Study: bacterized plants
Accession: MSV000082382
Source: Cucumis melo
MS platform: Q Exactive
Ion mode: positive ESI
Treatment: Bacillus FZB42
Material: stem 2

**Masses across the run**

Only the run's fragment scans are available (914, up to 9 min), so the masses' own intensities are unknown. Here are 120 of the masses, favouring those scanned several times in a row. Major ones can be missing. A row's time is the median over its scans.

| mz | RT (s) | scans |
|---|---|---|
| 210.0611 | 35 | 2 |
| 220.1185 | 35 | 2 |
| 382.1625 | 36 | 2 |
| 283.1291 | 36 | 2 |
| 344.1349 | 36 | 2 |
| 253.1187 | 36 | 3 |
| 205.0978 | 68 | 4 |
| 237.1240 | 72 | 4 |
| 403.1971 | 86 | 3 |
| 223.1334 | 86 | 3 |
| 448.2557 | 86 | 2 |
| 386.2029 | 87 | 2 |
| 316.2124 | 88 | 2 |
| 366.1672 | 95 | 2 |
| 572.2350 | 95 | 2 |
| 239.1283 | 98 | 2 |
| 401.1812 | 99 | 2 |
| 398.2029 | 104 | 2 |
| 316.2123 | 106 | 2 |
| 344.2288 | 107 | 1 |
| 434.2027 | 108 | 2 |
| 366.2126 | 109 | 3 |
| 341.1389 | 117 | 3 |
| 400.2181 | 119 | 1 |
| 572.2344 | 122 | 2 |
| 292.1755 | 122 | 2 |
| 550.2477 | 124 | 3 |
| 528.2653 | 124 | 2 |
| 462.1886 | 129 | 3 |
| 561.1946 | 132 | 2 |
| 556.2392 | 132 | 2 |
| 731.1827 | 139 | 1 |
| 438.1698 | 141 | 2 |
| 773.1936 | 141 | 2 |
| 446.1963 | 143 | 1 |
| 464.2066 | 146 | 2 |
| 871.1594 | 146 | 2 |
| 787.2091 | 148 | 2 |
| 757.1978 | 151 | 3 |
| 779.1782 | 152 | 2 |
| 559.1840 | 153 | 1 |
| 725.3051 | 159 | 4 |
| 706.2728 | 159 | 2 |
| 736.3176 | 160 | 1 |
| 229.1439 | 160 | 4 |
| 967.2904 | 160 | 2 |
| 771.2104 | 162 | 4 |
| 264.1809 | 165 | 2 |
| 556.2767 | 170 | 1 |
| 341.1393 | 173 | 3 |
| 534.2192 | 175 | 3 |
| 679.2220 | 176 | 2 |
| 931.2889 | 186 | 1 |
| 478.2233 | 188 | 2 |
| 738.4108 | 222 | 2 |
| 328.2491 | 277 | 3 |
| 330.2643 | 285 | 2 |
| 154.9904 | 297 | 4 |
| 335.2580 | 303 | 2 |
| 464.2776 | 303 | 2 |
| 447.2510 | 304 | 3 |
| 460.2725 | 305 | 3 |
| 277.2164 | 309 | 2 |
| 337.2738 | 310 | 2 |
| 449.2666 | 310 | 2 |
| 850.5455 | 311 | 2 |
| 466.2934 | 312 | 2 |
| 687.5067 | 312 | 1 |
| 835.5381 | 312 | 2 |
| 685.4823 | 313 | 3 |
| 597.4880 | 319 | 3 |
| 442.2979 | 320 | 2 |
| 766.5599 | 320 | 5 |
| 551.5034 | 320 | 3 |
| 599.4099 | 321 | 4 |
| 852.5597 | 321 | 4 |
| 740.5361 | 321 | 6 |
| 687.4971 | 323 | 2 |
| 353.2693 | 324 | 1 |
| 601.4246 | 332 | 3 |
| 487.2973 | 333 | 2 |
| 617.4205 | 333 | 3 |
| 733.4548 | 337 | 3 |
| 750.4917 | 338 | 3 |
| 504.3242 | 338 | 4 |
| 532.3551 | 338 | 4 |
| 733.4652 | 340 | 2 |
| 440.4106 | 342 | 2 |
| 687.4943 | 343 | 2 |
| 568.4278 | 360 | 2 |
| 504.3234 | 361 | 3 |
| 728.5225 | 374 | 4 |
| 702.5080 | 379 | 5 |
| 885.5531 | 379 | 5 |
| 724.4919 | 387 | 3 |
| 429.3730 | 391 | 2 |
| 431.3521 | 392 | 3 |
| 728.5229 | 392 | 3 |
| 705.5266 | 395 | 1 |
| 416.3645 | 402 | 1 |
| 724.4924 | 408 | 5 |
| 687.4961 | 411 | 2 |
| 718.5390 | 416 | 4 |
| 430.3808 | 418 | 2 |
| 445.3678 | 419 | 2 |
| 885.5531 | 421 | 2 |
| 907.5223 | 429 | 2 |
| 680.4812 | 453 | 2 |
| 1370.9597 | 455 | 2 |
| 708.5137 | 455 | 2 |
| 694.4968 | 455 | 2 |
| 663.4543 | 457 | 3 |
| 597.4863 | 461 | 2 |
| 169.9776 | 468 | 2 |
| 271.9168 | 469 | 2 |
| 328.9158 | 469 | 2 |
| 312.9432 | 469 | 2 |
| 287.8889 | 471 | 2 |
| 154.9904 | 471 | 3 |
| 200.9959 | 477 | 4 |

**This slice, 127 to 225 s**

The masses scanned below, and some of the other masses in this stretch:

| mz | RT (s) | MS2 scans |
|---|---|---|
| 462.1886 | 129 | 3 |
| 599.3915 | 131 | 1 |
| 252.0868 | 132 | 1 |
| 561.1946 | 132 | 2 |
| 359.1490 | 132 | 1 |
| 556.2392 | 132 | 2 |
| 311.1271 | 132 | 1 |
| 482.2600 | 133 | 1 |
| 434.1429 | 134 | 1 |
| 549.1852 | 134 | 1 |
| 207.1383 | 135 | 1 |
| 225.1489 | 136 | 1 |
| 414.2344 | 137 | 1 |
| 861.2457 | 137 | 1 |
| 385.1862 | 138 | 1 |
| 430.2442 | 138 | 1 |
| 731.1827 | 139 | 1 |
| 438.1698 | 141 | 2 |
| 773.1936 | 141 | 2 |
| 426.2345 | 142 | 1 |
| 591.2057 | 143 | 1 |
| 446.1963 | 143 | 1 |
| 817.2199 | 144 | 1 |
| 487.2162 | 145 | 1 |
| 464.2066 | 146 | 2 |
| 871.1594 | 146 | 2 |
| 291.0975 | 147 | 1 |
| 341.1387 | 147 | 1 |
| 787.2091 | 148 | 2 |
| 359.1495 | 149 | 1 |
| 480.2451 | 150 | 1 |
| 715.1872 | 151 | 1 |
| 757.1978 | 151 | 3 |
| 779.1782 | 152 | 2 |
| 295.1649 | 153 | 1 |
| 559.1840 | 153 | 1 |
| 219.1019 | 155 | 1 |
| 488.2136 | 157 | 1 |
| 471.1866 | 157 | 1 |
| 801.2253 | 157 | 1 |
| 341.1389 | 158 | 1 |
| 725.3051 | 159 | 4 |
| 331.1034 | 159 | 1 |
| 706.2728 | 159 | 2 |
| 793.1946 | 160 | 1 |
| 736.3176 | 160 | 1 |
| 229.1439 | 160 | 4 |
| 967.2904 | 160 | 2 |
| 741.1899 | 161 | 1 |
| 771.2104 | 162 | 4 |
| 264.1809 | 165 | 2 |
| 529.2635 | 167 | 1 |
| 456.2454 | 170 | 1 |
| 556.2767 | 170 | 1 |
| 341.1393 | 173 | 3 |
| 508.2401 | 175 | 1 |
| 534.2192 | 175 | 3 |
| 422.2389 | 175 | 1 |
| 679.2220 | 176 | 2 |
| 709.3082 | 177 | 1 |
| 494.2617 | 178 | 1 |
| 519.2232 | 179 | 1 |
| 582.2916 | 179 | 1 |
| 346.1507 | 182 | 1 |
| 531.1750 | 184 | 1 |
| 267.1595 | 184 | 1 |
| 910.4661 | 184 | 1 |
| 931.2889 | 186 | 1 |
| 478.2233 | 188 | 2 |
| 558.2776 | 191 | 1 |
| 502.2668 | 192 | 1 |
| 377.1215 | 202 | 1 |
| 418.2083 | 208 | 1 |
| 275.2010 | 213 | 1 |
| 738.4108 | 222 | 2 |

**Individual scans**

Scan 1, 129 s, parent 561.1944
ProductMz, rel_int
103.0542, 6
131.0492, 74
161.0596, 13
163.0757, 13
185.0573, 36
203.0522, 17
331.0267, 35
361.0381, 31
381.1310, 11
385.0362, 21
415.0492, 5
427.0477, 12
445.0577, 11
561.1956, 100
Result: [M+Na]+ of C26H34O12; a weak lead is COc1cc(C(OC2OC(CO)C(O)C(O)C2O)C(CO)Oc2ccc(C=CCO)cc2OC)ccc1O or something close to it.
Ranked candidates for C26H34O12 [M+Na]+:
COc1cc(C(OC2OC(CO)C(O)C(O)C2O)C(CO)Oc2ccc(C=CCO)cc2OC)ccc1O 0.24
COc1ccc(C(OC2OC(CO)C(O)C(O)C2O)C(CO)Oc2ccc(C=CCO)cc2OC)cc1O 0.03
other 0.73
Peak assignments:
m/z 561.1956 precursor
m/z 381.1310 C20H22NaO6+
m/z 361.0381 C11H14NaO12+
m/z 331.0267 C10H12NaO11+
m/z 203.0522 C6H12NaO6+
m/z 185.0573 C10H10NaO2+
m/z 163.0757 C10H11O2+
m/z 161.0596 C10H9O2+
m/z 131.0492 C9H7O+
m/z 103.0542 C8H7+

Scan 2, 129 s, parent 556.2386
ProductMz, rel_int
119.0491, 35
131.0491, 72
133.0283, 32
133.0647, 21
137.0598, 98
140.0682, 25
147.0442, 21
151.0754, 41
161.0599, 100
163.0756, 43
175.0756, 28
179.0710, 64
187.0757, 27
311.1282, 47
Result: Appears at about the same time as scan 1, and the two masses fit one molecule, C26H34O12, as [M+Na]+ there and [M+NH4]+ here. [M+NH4]+ of C26H34O12; a weak lead is COc1cc(C(OC2OC(CO)C(O)C(O)C2O)C(CO)Oc2ccc(C=CCO)cc2OC)ccc1O or something close to it.
Peak assignments:
m/z 187.0757 C12H11O2+
m/z 179.0710 C10H11O3+
m/z 175.0756 C11H11O2+
m/z 163.0756 C10H11O2+
m/z 161.0599 C10H9O2+
m/z 151.0754 C9H11O2+
m/z 147.0442 C9H7O2+
m/z 137.0598 C8H9O2+
m/z 133.0647 C9H9O+
m/z 133.0283 C8H5O2+
m/z 131.0491 C9H7O+
m/z 119.0491 C8H7O+

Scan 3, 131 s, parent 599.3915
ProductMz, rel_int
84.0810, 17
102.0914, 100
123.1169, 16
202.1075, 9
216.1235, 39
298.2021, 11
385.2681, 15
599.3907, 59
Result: By mass alone: 123.1169 C9H15+, 102.0914 C5H12NO+, 84.0810 C5H10N+. Possible markers: 84.0810 (lysine or pipecolate immonium). No confident formula. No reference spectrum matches.

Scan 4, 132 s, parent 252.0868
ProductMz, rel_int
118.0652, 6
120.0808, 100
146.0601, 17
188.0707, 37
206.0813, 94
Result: Likely n-carboxyacetyl-d-phenylalanine, O=C(O)CC(=O)NC(Cc1ccccc1)C(=O)O (C12H13NO5, [M+H]+).
Ranked candidates for C12H13NO5 [M+H]+:
n-carboxyacetyl-d-phenylalanine, O=C(O)CC(=O)NC(Cc1ccccc1)C(=O)O 0.75
other 0.25
Peak assignments:
m/z 206.0813 C11H12NO3+ loss of CH2O2
m/z 188.0707 C11H10NO2+ loss of CH2O2 + H2O
m/z 146.0601 C9H8NO+
m/z 120.0808 C8H10N+ phenylalanine immonium
m/z 118.0652 C8H8N+

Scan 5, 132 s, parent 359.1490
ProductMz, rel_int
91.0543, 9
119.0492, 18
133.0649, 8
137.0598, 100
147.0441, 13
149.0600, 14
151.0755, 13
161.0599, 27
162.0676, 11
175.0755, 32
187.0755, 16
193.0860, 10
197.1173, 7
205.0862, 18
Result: Tentatively COc1cc(C(O)C(CO)Oc2ccc(C=CCO)cc2OC)ccc1O (C20H24O7, [M+H-H2O]+).
Ranked candidates for C20H24O7 [M+H-H2O]+:
COc1cc(C(O)C(CO)Oc2ccc(C=CCO)cc2OC)ccc1O 0.59
other 0.41
Peak assignments:
m/z 205.0862 C12H13O3+
m/z 197.1173 C11H17O3+
m/z 193.0860 C11H13O3+
m/z 187.0755 C12H11O2+
m/z 175.0755 C11H11O2+
m/z 162.0676 C10H10O2+•
m/z 161.0599 C10H9O2+
m/z 151.0755 C9H11O2+
m/z 149.0600 C9H9O2+
m/z 147.0441 C9H7O2+
m/z 137.0598 C8H9O2+
m/z 133.0649 C9H9O+
m/z 119.0492 C8H7O+
m/z 91.0543 C7H7+

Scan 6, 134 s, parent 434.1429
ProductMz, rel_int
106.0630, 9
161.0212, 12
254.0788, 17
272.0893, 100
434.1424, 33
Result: Mass differences fit C6H10O5 to 272.0893, C6H12O6 to 254.0788. Formula candidates: C14H29NO12P+ 0.62; C19H25NNaO9+ 0.31. If C14H29NO12P+: assigned ions: 272.0893 C8H19NO7P+, 254.0788 C8H17NO6P+, 161.0212 C2H10O6P+. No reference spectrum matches.

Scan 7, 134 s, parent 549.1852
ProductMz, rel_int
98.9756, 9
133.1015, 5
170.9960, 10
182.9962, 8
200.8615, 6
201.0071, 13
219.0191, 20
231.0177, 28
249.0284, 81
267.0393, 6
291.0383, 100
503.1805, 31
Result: Mass differences fit CH2O2 to 503.1805. By mass alone: 133.1015 C10H13+. Formula candidates: C24H34KN2O10+ 0.46. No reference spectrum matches.

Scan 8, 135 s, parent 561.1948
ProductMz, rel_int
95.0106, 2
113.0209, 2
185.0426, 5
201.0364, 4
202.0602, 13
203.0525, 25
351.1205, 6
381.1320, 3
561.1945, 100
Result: [M+Na]+ of C26H34O12; a weak lead is COc1cc(C(OC2OC(CO)C(O)C(O)C2O)C(CO)Oc2ccc(C=CCO)cc2OC)ccc1O or something close to it. Likely class: Organooxygen compounds.
Ranked candidates for C26H34O12 [M+Na]+:
COc1cc(C(OC2OC(CO)C(O)C(O)C2O)C(CO)Oc2ccc(C=CCO)cc2OC)ccc1O 0.23
COc1ccc(C(OC2OC(CO)C(O)C(O)C2O)C(CO)Oc2ccc(C=CCO)cc2OC)cc1O 0.10
Citrusin A, COc1cc(C=CCO)ccc1OC(CO)C(O)c1ccc(OC2OC(CO)C(O)C(O)C2O)c(OC)c1 0.06
COc1cc(C(O)C(COC2OC(CO)C(O)C(O)C2O)Oc2ccc(C=CCO)cc2OC)ccc1O 0.05
other 0.56
Peak assignments:
m/z 561.1945 precursor
m/z 381.1320 C20H22NaO6+
m/z 351.1205 C19H20NaO5+
m/z 203.0525 C6H12NaO6+
m/z 202.0602 C10H11NaO3+•
m/z 201.0364 C6H10NaO6+
m/z 185.0426 C6H10NaO5+
m/z 113.0209 C3H6NaO3+
m/z 95.0106 C3H4NaO2+

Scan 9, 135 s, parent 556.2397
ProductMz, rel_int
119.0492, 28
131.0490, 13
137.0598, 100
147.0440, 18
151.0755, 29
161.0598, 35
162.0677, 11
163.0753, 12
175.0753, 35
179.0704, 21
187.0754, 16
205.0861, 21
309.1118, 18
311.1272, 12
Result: Appears at about the same time as scan 1, and together they fit one molecule, C26H34O12, as [M+Na]+ there and [M+NH4]+ here. [M+NH4]+ of C26H34O12; a weak lead is COc1cc(C(OC2OC(CO)C(O)C(O)C2O)C(CO)Oc2ccc(C=CCO)cc2OC)ccc1O or something close to it.
Peak assignments:
m/z 205.0861 C12H13O3+
m/z 187.0754 C12H11O2+
m/z 179.0704 C10H11O3+
m/z 175.0753 C11H11O2+
m/z 163.0753 C10H11O2+
m/z 162.0677 C10H10O2+•
m/z 161.0598 C10H9O2+
m/z 151.0755 C9H11O2+
m/z 147.0440 C9H7O2+
m/z 137.0598 C8H9O2+
m/z 131.0490 C9H7O+
m/z 119.0492 C8H7O+

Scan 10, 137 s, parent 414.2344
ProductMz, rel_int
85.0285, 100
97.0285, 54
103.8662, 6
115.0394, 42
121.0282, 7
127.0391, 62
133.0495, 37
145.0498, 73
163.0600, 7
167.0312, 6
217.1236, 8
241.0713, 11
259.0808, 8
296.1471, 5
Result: [M+NH4]+ of C17H32O10; a weak lead is hexyl 6-O-pentopyranosylhexopyranoside, CCCCCCOC1OC(COC2OCC(O)C(O)C2O)C(O)C(O)C1O or something close to it. Likely class: Fatty Acyls.
Ranked candidates for C17H32O10 [M+NH4]+:
hexyl 6-O-pentopyranosylhexopyranoside, CCCCCCOC1OC(COC2OCC(O)C(O)C2O)C(O)C(O)C1O 0.42
1-Hexanol arabinosylglucoside, CCCCCCOC1OC(COC2OC(CO)C(O)C2O)C(O)C(O)C1O 0.09
other 0.49
Peak assignments:
m/z 163.0600 C6H11O5+
m/z 145.0498 C6H9O4+
m/z 133.0495 C5H9O4+
m/z 127.0391 C6H7O3+
m/z 121.0282 C7H5O2+
m/z 115.0394 C5H7O3+
m/z 97.0285 C5H5O2+
m/z 85.0285 C4H5O2+

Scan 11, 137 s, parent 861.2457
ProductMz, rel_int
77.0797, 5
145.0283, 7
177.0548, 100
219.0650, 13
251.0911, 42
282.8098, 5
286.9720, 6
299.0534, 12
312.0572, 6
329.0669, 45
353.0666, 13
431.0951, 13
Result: Ion formula C40H45O21+; adduct and structure open. Likely class: Flavonoids.
Peak assignments:
m/z 353.0666 C19H13O7+
m/z 329.0669 C17H13O7+
m/z 251.0911 C13H15O5+
m/z 219.0650 C12H11O4+
m/z 177.0548 C10H9O3+
m/z 145.0283 C9H5O2+

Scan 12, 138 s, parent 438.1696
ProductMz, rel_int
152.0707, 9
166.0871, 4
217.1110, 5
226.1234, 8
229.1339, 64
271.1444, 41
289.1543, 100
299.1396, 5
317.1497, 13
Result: Formula candidates: C20H28N3O6S+ 0.79. The first would be C20H27N3O6S as [M+H]+. If C20H28N3O6S+: peaks explained: 317.1497 C17H21N2O4+, 299.1396 C17H19N2O3+, 289.1543 C16H21N2O3+, 271.1444 C16H19N2O2+, 229.1339 C14H17N2O+, 226.1234 C15H16NO+, 166.0871 C9H12NO2+, 152.0707 C8H10NO2+. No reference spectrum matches.

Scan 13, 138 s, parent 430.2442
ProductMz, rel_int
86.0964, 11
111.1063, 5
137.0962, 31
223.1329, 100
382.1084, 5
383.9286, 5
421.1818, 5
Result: Tentative composition C21H36NO8+. This ion alone may not settle the call.
Peak assignments:
m/z 223.1329 C13H19O3+
m/z 137.0962 C9H13O+
m/z 86.0964 C5H12N+

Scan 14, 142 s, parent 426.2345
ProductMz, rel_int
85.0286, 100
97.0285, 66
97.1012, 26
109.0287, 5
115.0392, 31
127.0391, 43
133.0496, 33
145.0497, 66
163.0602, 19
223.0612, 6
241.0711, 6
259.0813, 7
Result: C18H36NO10+; most likely C18H32O10 as [M+NH4]+. No structure assigned.
Peak assignments:
m/z 223.0612 C11H11O5+
m/z 163.0602 C6H11O5+
m/z 145.0497 C6H9O4+
m/z 133.0496 C5H9O4+
m/z 127.0391 C6H7O3+
m/z 115.0392 C5H7O3+
m/z 109.0287 C6H5O2+
m/z 97.1012 C7H13+
m/z 97.0285 C5H5O2+
m/z 85.0286 C4H5O2+

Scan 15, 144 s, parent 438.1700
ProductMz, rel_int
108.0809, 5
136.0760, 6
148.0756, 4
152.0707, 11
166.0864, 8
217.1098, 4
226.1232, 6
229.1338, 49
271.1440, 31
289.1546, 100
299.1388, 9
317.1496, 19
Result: Formula candidates: C20H28N3O6S+ 0.71. The first would be C20H27N3O6S as [M+H]+. If C20H28N3O6S+: assigned product ions: 317.1496 C17H21N2O4+, 299.1388 C17H19N2O3+, 289.1546 C16H21N2O3+, 271.1440 C16H19N2O2+, 229.1338 C14H17N2O+, 166.0864 C9H12NO2+, 152.0707 C8H10NO2+, 148.0756 C9H10NO+, 136.0760 C8H10NO+, 108.0809 C7H10N+. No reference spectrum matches.

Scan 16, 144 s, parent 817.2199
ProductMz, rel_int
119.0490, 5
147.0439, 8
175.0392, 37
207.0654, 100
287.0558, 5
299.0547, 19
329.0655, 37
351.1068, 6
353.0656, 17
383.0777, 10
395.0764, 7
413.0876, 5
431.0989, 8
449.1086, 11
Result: [M+H]+ of C38H40O20; a weak lead is 7-O-(6-sinapoylglucosyl)isoorientin, COc1cc(C=CC(=O)OCC2OC(Oc3cc4oc(-c5ccc(O)c(O)c5)cc(=O)c4c(O)c3C3OC(CO)C(O)C(O)C3O)C(O)C(O)C2O)cc(OC)c1O or something close to it. Likely class: Flavonoids.
Ranked candidates for C38H40O20 [M+H]+:
7-O-(6-sinapoylglucosyl)isoorientin, COc1cc(C=CC(=O)OCC2OC(Oc3cc4oc(-c5ccc(O)c(O)c5)cc(=O)c4c(O)c3C3OC(CO)C(O)C(O)C3O)C(O)C(O)C2O)cc(OC)c1O 0.27
other 0.73
Peak assignments:
m/z 449.1086 C21H21O11+
m/z 431.0989 C21H19O10+
m/z 413.0876 C21H17O9+
m/z 395.0764 C21H15O8+
m/z 383.0777 C20H15O8+
m/z 353.0656 C19H13O7+
m/z 351.1068 C17H19O8+
m/z 329.0655 C17H13O7+
m/z 299.0547 C16H11O6+
m/z 287.0558 C15H11O6+
m/z 207.0654 C11H11O4+
m/z 175.0392 C10H7O3+
m/z 147.0439 C9H7O2+
m/z 119.0490 C8H7O+

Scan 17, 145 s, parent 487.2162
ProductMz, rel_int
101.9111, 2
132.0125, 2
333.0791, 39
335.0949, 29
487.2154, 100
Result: Ion formula C21H36NaO11+; adduct and structure open. Likely class: Fatty Acyls.
Ranked candidates for C21H36O11 [M+Na]+:
C=CC(C)(CCC=C(C)CO)OC1OC(COC2OCC(O)C(O)C2O)C(O)C(O)C1O 0.35
C=CC(C)(CCC=C(C)CO)OC1OC(COC2OCC(O)(CO)C2O)C(O)C(O)C1O 0.09
other 0.56
Peak assignments:
m/z 487.2154 precursor
m/z 335.0949 C11H20NaO10+
m/z 333.0791 C11H18NaO10+

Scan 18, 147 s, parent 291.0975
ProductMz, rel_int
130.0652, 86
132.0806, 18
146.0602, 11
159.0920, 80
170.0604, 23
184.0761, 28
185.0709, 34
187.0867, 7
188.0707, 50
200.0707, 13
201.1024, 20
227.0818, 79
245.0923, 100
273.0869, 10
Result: Tentatively Malonyltryptophan, O=C(O)CC(=O)NC(Cc1c[nH]c2ccccc12)C(=O)O (C14H14N2O5, [M+H]+). Likely class: Carboxylic acids and derivatives.
Ranked candidates for C14H14N2O5 [M+H]+:
Malonyltryptophan, O=C(O)CC(=O)NC(Cc1c[nH]c2ccccc12)C(=O)O 0.68
other 0.32
Peak assignments:
m/z 273.0869 C14H13N2O4+ loss of H2O
m/z 245.0923 C13H13N2O3+ loss of CH2O2
m/z 227.0818 C13H11N2O2+ loss of CH2O2 + H2O
m/z 201.1024 C12H13N2O+ loss of C2H2O4
m/z 200.0707 C12H10NO2+ loss of C2H5NO3
m/z 188.0707 C11H10NO2+
m/z 187.0867 C11H11N2O+
m/z 185.0709 C11H9N2O+
m/z 184.0761 C12H10NO+
m/z 170.0604 C11H8NO+
m/z 159.0920 C10H11N2+
m/z 146.0602 C9H8NO+
m/z 132.0806 C9H10N+
m/z 130.0652 C9H8N+

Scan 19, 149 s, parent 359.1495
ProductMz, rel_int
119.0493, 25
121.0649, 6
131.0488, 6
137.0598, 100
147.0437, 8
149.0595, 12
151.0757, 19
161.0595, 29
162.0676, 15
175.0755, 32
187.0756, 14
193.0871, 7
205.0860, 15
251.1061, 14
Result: Tentatively COc1cc(C(O)C(CO)Oc2ccc(C=CCO)cc2OC)ccc1O (C20H24O7, [M+H-H2O]+).
Ranked candidates for C20H24O7 [M+H-H2O]+:
COc1cc(C(O)C(CO)Oc2ccc(C=CCO)cc2OC)ccc1O 0.59
other 0.41
Peak assignments:
m/z 251.1061 C17H15O2+
m/z 205.0860 C12H13O3+
m/z 187.0756 C12H11O2+
m/z 175.0755 C11H11O2+
m/z 162.0676 C10H10O2+•
m/z 161.0595 C10H9O2+
m/z 151.0757 C9H11O2+
m/z 149.0595 C9H9O2+
m/z 147.0437 C9H7O2+
m/z 137.0598 C8H9O2+
m/z 131.0488 C9H7O+
m/z 121.0649 C8H9O+
m/z 119.0493 C8H7O+

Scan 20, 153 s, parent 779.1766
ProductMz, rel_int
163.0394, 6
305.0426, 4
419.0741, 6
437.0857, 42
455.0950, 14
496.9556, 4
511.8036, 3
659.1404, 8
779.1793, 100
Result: [M+Na]+ of C36H36O18; a weak lead is Isovitexin 7-O-(6'''-caffeoyl)-glucopyranoside, O=C(C=Cc1ccc(O)c(O)c1)OCC1OC(Oc2cc3oc(-c4ccc(O)cc4)cc(=O)c3c(O)c2C2OC(CO)C(O)C(O)C2O)C(O)C(O)C1O or something close to it. Likely class: Flavonoids.
Ranked candidates for C36H36O18 [M+Na]+:
Isovitexin 7-O-(6'''-caffeoyl)-glucopyranoside, O=C(C=Cc1ccc(O)c(O)c1)OCC1OC(Oc2cc3oc(-c4ccc(O)cc4)cc(=O)c3c(O)c2C2OC(CO)C(O)C(O)C2O)C(O)C(O)C1O 0.13
O=C(C=Cc1ccc(O)c(O)c1)OCC1OC(OC2C(c3c(O)cc4oc(-c5ccc(O)cc5)cc(=O)c4c3O)OC(CO)C(O)C2O)C(O)C(O)C1O 0.06
other 0.81
Peak assignments:
m/z 779.1793 precursor
m/z 455.0950 C21H20NaO10+
m/z 419.0741 C21H16NaO8+
m/z 305.0426 C16H10NaO5+
m/z 163.0394 C9H7O3+

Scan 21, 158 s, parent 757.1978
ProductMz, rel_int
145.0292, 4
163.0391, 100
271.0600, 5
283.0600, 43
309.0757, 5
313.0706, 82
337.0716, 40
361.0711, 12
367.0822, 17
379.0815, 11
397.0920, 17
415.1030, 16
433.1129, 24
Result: Appears at about the same time as scan 20, and the two masses fit one molecule, C36H36O18, as [M+Na]+ there and [M+H]+ here. Going by this scan only: [M+H]+ of C36H36O18; a weak lead is O=C(C=Cc1ccc(O)c(O)c1)OCC1OC(OC2C(c3c(O)cc4oc(-c5ccc(O)cc5)cc(=O)c4c3O)OC(CO)C(O)C2O)C(O)C(O)C1O or something close to it. Likely class: Flavonoids.
Ranked candidates for C36H36O18 [M+H]+:
O=C(C=Cc1ccc(O)c(O)c1)OCC1OC(OC2C(c3c(O)cc4oc(-c5ccc(O)cc5)cc(=O)c4c3O)OC(CO)C(O)C2O)C(O)C(O)C1O 0.23
Isovitexin 7-O-(6'''-caffeoyl)-glucopyranoside, O=C(C=Cc1ccc(O)c(O)c1)OCC1OC(Oc2cc3oc(-c4ccc(O)cc4)cc(=O)c3c(O)c2C2OC(CO)C(O)C(O)C2O)C(O)C(O)C1O 0.08
other 0.69
Peak assignments:
m/z 433.1129 C21H21O10+
m/z 415.1030 C21H19O9+
m/z 397.0920 C21H17O8+
m/z 379.0815 C21H15O7+
m/z 367.0822 C20H15O7+
m/z 361.0711 C21H13O6+
m/z 337.0716 C19H13O6+
m/z 313.0706 C17H13O6+
m/z 309.0757 C18H13O5+
m/z 283.0600 C16H11O5+
m/z 271.0600 C15H11O5+
m/z 163.0391 C9H7O3+
m/z 145.0292 C9H5O2+

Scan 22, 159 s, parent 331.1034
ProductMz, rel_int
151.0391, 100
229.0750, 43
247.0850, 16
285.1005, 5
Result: Ion formula C14H19O9+; adduct and structure open.
Peak assignments:
m/z 151.0391 C8H7O3+

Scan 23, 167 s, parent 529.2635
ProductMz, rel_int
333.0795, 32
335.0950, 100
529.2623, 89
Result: C24H42NaO11+; most likely C24H42O11 as [M+Na]+. No structure assigned.
Peak assignments:
m/z 529.2623 precursor
m/z 335.0950 C11H20NaO10+
m/z 333.0795 C11H18NaO10+

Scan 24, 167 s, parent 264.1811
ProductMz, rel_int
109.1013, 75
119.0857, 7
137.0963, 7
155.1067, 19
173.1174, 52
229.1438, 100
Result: Tentatively the lipid MG 9:1;O (C12H22O5, [M+NH4]+).
Peak assignments:
m/z 229.1438 C12H21O4+ loss of H2O + NH3
m/z 173.1174 C9H17O3+ loss of C3H9NO2
m/z 155.1067 C9H15O2+
m/z 137.0963 C9H13O+
m/z 119.0857 C9H11+
m/z 109.1013 C8H13+

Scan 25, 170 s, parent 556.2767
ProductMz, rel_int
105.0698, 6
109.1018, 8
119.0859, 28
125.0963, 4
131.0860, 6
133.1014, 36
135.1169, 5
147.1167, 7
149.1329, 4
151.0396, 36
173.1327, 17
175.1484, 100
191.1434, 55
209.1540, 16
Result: C27H42NO11+; most likely C27H38O11 as [M+NH4]+. No structure assigned. Likely class: Tannins.
Peak assignments:
m/z 209.1540 C13H21O2+
m/z 191.1434 C13H19O+
m/z 175.1484 C13H19+
m/z 173.1327 C13H17+
m/z 151.0396 C8H7O3+
m/z 149.1329 C11H17+
m/z 147.1167 C11H15+
m/z 135.1169 C10H15+
m/z 133.1014 C10H13+
m/z 131.0860 C10H11+
m/z 125.0963 C8H13O+
m/z 119.0859 C9H11+
m/z 109.1018 C8H13+
m/z 105.0698 C8H9+

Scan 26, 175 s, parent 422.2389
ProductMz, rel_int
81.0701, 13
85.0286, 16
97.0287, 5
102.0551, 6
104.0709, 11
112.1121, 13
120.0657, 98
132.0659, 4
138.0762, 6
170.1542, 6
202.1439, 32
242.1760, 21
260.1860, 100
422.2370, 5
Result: Ion formula C19H36NO9+; adduct and structure open.
Peak assignments:
m/z 422.2370 precursor
m/z 260.1860 C13H26NO4+
m/z 242.1760 C13H24NO3+
m/z 202.1439 C10H20NO3+
m/z 170.1542 C10H20NO+
m/z 138.0762 C4H12NO4+
m/z 132.0659 C5H10NO3+
m/z 120.0657 C4H10NO3+
m/z 112.1121 C7H14N+
m/z 104.0709 C4H10NO2+
m/z 102.0551 C4H8NO2+
m/z 97.0287 C5H5O2+
m/z 85.0286 C4H5O2+
m/z 81.0701 C6H9+

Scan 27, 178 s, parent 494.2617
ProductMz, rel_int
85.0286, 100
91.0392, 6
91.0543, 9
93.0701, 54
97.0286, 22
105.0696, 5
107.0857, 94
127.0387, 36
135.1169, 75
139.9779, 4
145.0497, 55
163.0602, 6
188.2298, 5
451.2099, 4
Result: C22H40NO11+; most likely C22H36O11 as [M+NH4]+. No structure assigned. Likely class: Prenol lipids.
Peak assignments:
m/z 163.0602 C6H11O5+
m/z 145.0497 C6H9O4+
m/z 135.1169 C10H15+
m/z 127.0387 C6H7O3+
m/z 107.0857 C8H11+
m/z 105.0696 C8H9+
m/z 97.0286 C5H5O2+
m/z 93.0701 C7H9+
m/z 91.0543 C7H7+
m/z 91.0392 C3H7O3+
m/z 85.0286 C4H5O2+

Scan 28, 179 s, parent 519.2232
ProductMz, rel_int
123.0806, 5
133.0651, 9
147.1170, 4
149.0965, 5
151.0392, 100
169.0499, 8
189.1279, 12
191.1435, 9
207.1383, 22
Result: Ion formula C27H35O10+; adduct and structure open. Likely class: Tannins.
Peak assignments:
m/z 207.1383 C13H19O2+
m/z 191.1435 C13H19O+
m/z 189.1279 C13H17O+
m/z 169.0499 C8H9O4+
m/z 151.0392 C8H7O3+
m/z 149.0965 C10H13O+
m/z 147.1170 C11H15+
m/z 133.0651 C9H9O+
m/z 123.0806 C8H11O+

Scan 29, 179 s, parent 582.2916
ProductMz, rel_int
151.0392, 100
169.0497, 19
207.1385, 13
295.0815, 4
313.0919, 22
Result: Tentative composition C29H44NO11+. This ion alone may not settle the call.
Peak assignments:
m/z 313.0919 C14H17O8+
m/z 295.0815 C14H15O7+
m/z 207.1385 C13H19O2+
m/z 169.0497 C8H9O4+
m/z 151.0392 C8H7O3+

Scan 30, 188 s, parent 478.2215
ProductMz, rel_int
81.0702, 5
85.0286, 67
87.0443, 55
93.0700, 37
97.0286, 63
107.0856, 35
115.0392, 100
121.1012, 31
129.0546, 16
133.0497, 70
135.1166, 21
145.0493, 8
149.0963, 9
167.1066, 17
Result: By mass alone: 149.0963 C10H13O+, 135.1166 C10H15+, 129.0546 C6H9O3+, 121.1012 C9H13+, 115.0392 C5H7O3+, 107.0856 C8H11+, 97.0286 C5H5O2+, 93.0700 C7H9+, 87.0443 C4H7O2+, 85.0286 C4H5O2+, 81.0702 C6H9+. Formula candidates: C21H37NO9P+ 0.21; C28H32NO6+ 0.08. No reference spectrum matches.

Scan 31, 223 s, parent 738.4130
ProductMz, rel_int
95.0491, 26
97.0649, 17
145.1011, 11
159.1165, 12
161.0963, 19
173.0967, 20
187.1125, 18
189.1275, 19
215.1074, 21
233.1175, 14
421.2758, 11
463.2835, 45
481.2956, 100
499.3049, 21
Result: By mass alone: 159.1165 C12H15+, 145.1011 C11H13+, 97.0649 C6H9O+, 95.0491 C6H7O+. No confident formula. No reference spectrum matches.

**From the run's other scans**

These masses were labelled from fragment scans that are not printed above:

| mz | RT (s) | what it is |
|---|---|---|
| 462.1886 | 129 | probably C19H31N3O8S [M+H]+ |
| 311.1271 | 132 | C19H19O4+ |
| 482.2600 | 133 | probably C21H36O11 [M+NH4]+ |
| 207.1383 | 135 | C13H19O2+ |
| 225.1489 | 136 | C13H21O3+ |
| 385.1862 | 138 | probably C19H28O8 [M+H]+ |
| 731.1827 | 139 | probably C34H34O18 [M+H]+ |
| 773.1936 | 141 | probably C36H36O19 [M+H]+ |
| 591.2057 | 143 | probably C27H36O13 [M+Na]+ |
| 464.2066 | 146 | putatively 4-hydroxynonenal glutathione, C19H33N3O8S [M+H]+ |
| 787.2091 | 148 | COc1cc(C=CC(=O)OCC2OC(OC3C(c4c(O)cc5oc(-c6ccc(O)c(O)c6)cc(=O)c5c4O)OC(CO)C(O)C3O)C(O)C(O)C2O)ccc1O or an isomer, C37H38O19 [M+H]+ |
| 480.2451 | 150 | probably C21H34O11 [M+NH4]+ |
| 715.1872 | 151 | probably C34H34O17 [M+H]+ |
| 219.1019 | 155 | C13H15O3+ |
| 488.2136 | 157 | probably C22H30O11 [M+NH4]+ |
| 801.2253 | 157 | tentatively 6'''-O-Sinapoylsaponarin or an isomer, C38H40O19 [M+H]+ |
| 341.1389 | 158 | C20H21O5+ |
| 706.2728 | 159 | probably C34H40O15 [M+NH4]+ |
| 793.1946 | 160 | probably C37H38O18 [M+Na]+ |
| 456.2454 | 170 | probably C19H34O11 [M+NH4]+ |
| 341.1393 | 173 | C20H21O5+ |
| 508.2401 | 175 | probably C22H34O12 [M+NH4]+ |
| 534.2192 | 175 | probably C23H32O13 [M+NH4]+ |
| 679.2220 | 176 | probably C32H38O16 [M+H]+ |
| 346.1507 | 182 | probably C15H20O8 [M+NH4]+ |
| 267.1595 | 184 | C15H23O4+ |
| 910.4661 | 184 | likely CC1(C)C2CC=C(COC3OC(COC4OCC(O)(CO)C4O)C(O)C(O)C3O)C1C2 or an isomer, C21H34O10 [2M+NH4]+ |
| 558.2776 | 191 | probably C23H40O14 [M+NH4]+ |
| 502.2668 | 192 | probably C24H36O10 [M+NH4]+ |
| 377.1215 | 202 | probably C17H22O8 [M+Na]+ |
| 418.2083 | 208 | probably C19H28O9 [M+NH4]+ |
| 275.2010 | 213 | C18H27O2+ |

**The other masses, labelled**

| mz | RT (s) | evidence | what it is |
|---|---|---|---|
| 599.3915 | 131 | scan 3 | no label |
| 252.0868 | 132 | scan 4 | likely n-carboxyacetyl-d-phenylalanine, C12H13NO5 [M+H]+ |
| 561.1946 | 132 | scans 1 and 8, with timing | probably [M+Na]+ of the molecule that gives 556.2392 (C26H34O12) |
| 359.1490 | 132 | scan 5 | tentatively COc1cc(C(O)C(CO)Oc2ccc(C=CCO)cc2OC)ccc1O, C20H24O7 [M+H-H2O]+ |
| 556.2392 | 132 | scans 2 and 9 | tentatively COc1cc(C(OC2OC(CO)C(O)C(O)C2O)C(CO)Oc2ccc(C=CCO)cc2OC)ccc1O or an isomer, C26H34O12 [M+NH4]+ |
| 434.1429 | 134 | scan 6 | no label |
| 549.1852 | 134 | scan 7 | no label |
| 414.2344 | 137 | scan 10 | tentatively hexyl 6-O-pentopyranosylhexopyranoside or an isomer, C17H32O10 [M+NH4]+ |
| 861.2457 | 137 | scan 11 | C40H45O21+ |
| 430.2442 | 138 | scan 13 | tentatively C21H36NO8+ |
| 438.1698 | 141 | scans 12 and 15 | no label |
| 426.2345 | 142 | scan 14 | probably C18H32O10 [M+NH4]+ |
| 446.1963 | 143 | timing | probably [M+H-H2O]+ of the molecule that gives 464.2066 (putatively 4-hydroxynonenal glutathione) |
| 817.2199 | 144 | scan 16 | tentatively 7-O-(6-sinapoylglucosyl)isoorientin or an isomer, C38H40O20 [M+H]+ |
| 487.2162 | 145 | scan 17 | C21H36NaO11+ |
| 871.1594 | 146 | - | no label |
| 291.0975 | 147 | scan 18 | tentatively Malonyltryptophan, C14H14N2O5 [M+H]+ |
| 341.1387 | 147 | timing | probably [M+H-2H2O]+ of the molecule that gives 359.1495 (tentatively COc1cc(C(O)C(CO)Oc2ccc(C=CCO)cc2OC)ccc1O) |
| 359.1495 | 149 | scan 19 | tentatively COc1cc(C(O)C(CO)Oc2ccc(C=CCO)cc2OC)ccc1O, C20H24O7 [M+H-H2O]+ |
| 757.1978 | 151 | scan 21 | tentatively O=C(C=Cc1ccc(O)c(O)c1)OCC1OC(OC2C(c3c(O)cc4oc(-c5ccc(O)cc5)cc(=O)c4c3O)OC(CO)C(O)C2O)C(O)C(O)C1O or an isomer, C36H36O18 [M+H]+ |
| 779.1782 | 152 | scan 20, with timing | tentatively Isovitexin 7-O-(6'''-caffeoyl)-glucopyranoside or an isomer, C36H36O18 [M+Na]+, though it may just be [M+Na]+ of the molecule that gives 757.1978 (C36H36O18) |
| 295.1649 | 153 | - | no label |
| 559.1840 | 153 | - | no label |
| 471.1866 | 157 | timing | probably [M+H]+ of the molecule that gives 488.2136 (C22H30O11) |
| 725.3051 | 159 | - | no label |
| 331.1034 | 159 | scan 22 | C14H19O9+ |
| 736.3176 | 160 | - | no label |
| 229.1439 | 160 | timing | probably [M+H-H2O]+ of the molecule that gives 264.1809 (tentatively MG 9:1;O) |
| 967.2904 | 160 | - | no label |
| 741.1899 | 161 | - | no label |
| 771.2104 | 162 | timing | probably [M+H]+ of the molecule that gives 793.1946 (C37H38O18) |
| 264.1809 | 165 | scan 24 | tentatively MG 9:1;O, C12H22O5 [M+NH4]+ |
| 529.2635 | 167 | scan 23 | probably C24H42O11 [M+Na]+ |
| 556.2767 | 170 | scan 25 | probably C27H38O11 [M+NH4]+ |
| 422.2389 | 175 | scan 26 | C19H36NO9+ |
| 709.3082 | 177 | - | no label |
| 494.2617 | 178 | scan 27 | probably C22H36O11 [M+NH4]+ |
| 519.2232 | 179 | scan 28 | C27H35O10+ |
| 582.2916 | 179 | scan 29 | tentatively C29H44NO11+ |
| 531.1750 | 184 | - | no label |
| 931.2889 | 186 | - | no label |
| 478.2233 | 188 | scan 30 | no label |
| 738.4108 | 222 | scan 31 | no label |

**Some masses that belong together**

- At 132 s, 2 masses probably come from one molecule, tentatively COc1cc(C(OC2OC(CO)C(O)C(O)C2O)C(CO)Oc2ccc(C=CCO)cc2OC)ccc1O or an isomer (C26H34O12): 556.2392 [M+NH4]+ and 561.1946 [M+Na]+.
- At 146 s, 2 masses probably come from one molecule, putatively 4-hydroxynonenal glutathione (C19H33N3O8S): 464.2066 [M+H]+ and 446.1963 [M+H-H2O]+.
- At 149 s, 2 masses probably come from one molecule, tentatively COc1cc(C(O)C(CO)Oc2ccc(C=CCO)cc2OC)ccc1O (C20H24O7): 359.1495 [M+H-H2O]+ and 341.1387 [M+H-2H2O]+.
- At 157 s, 2 masses probably come from one molecule, C22H30O11: 488.2136 [M+NH4]+ and 471.1866 [M+H]+.
- At 160 s, 2 masses probably come from one molecule, C37H38O18: 793.1946 [M+Na]+ and 771.2104 [M+H]+.
- At 165 s, 2 masses probably come from one molecule, tentatively MG 9:1;O (C12H22O5): 264.1809 [M+NH4]+ and 229.1439 [M+H-H2O]+.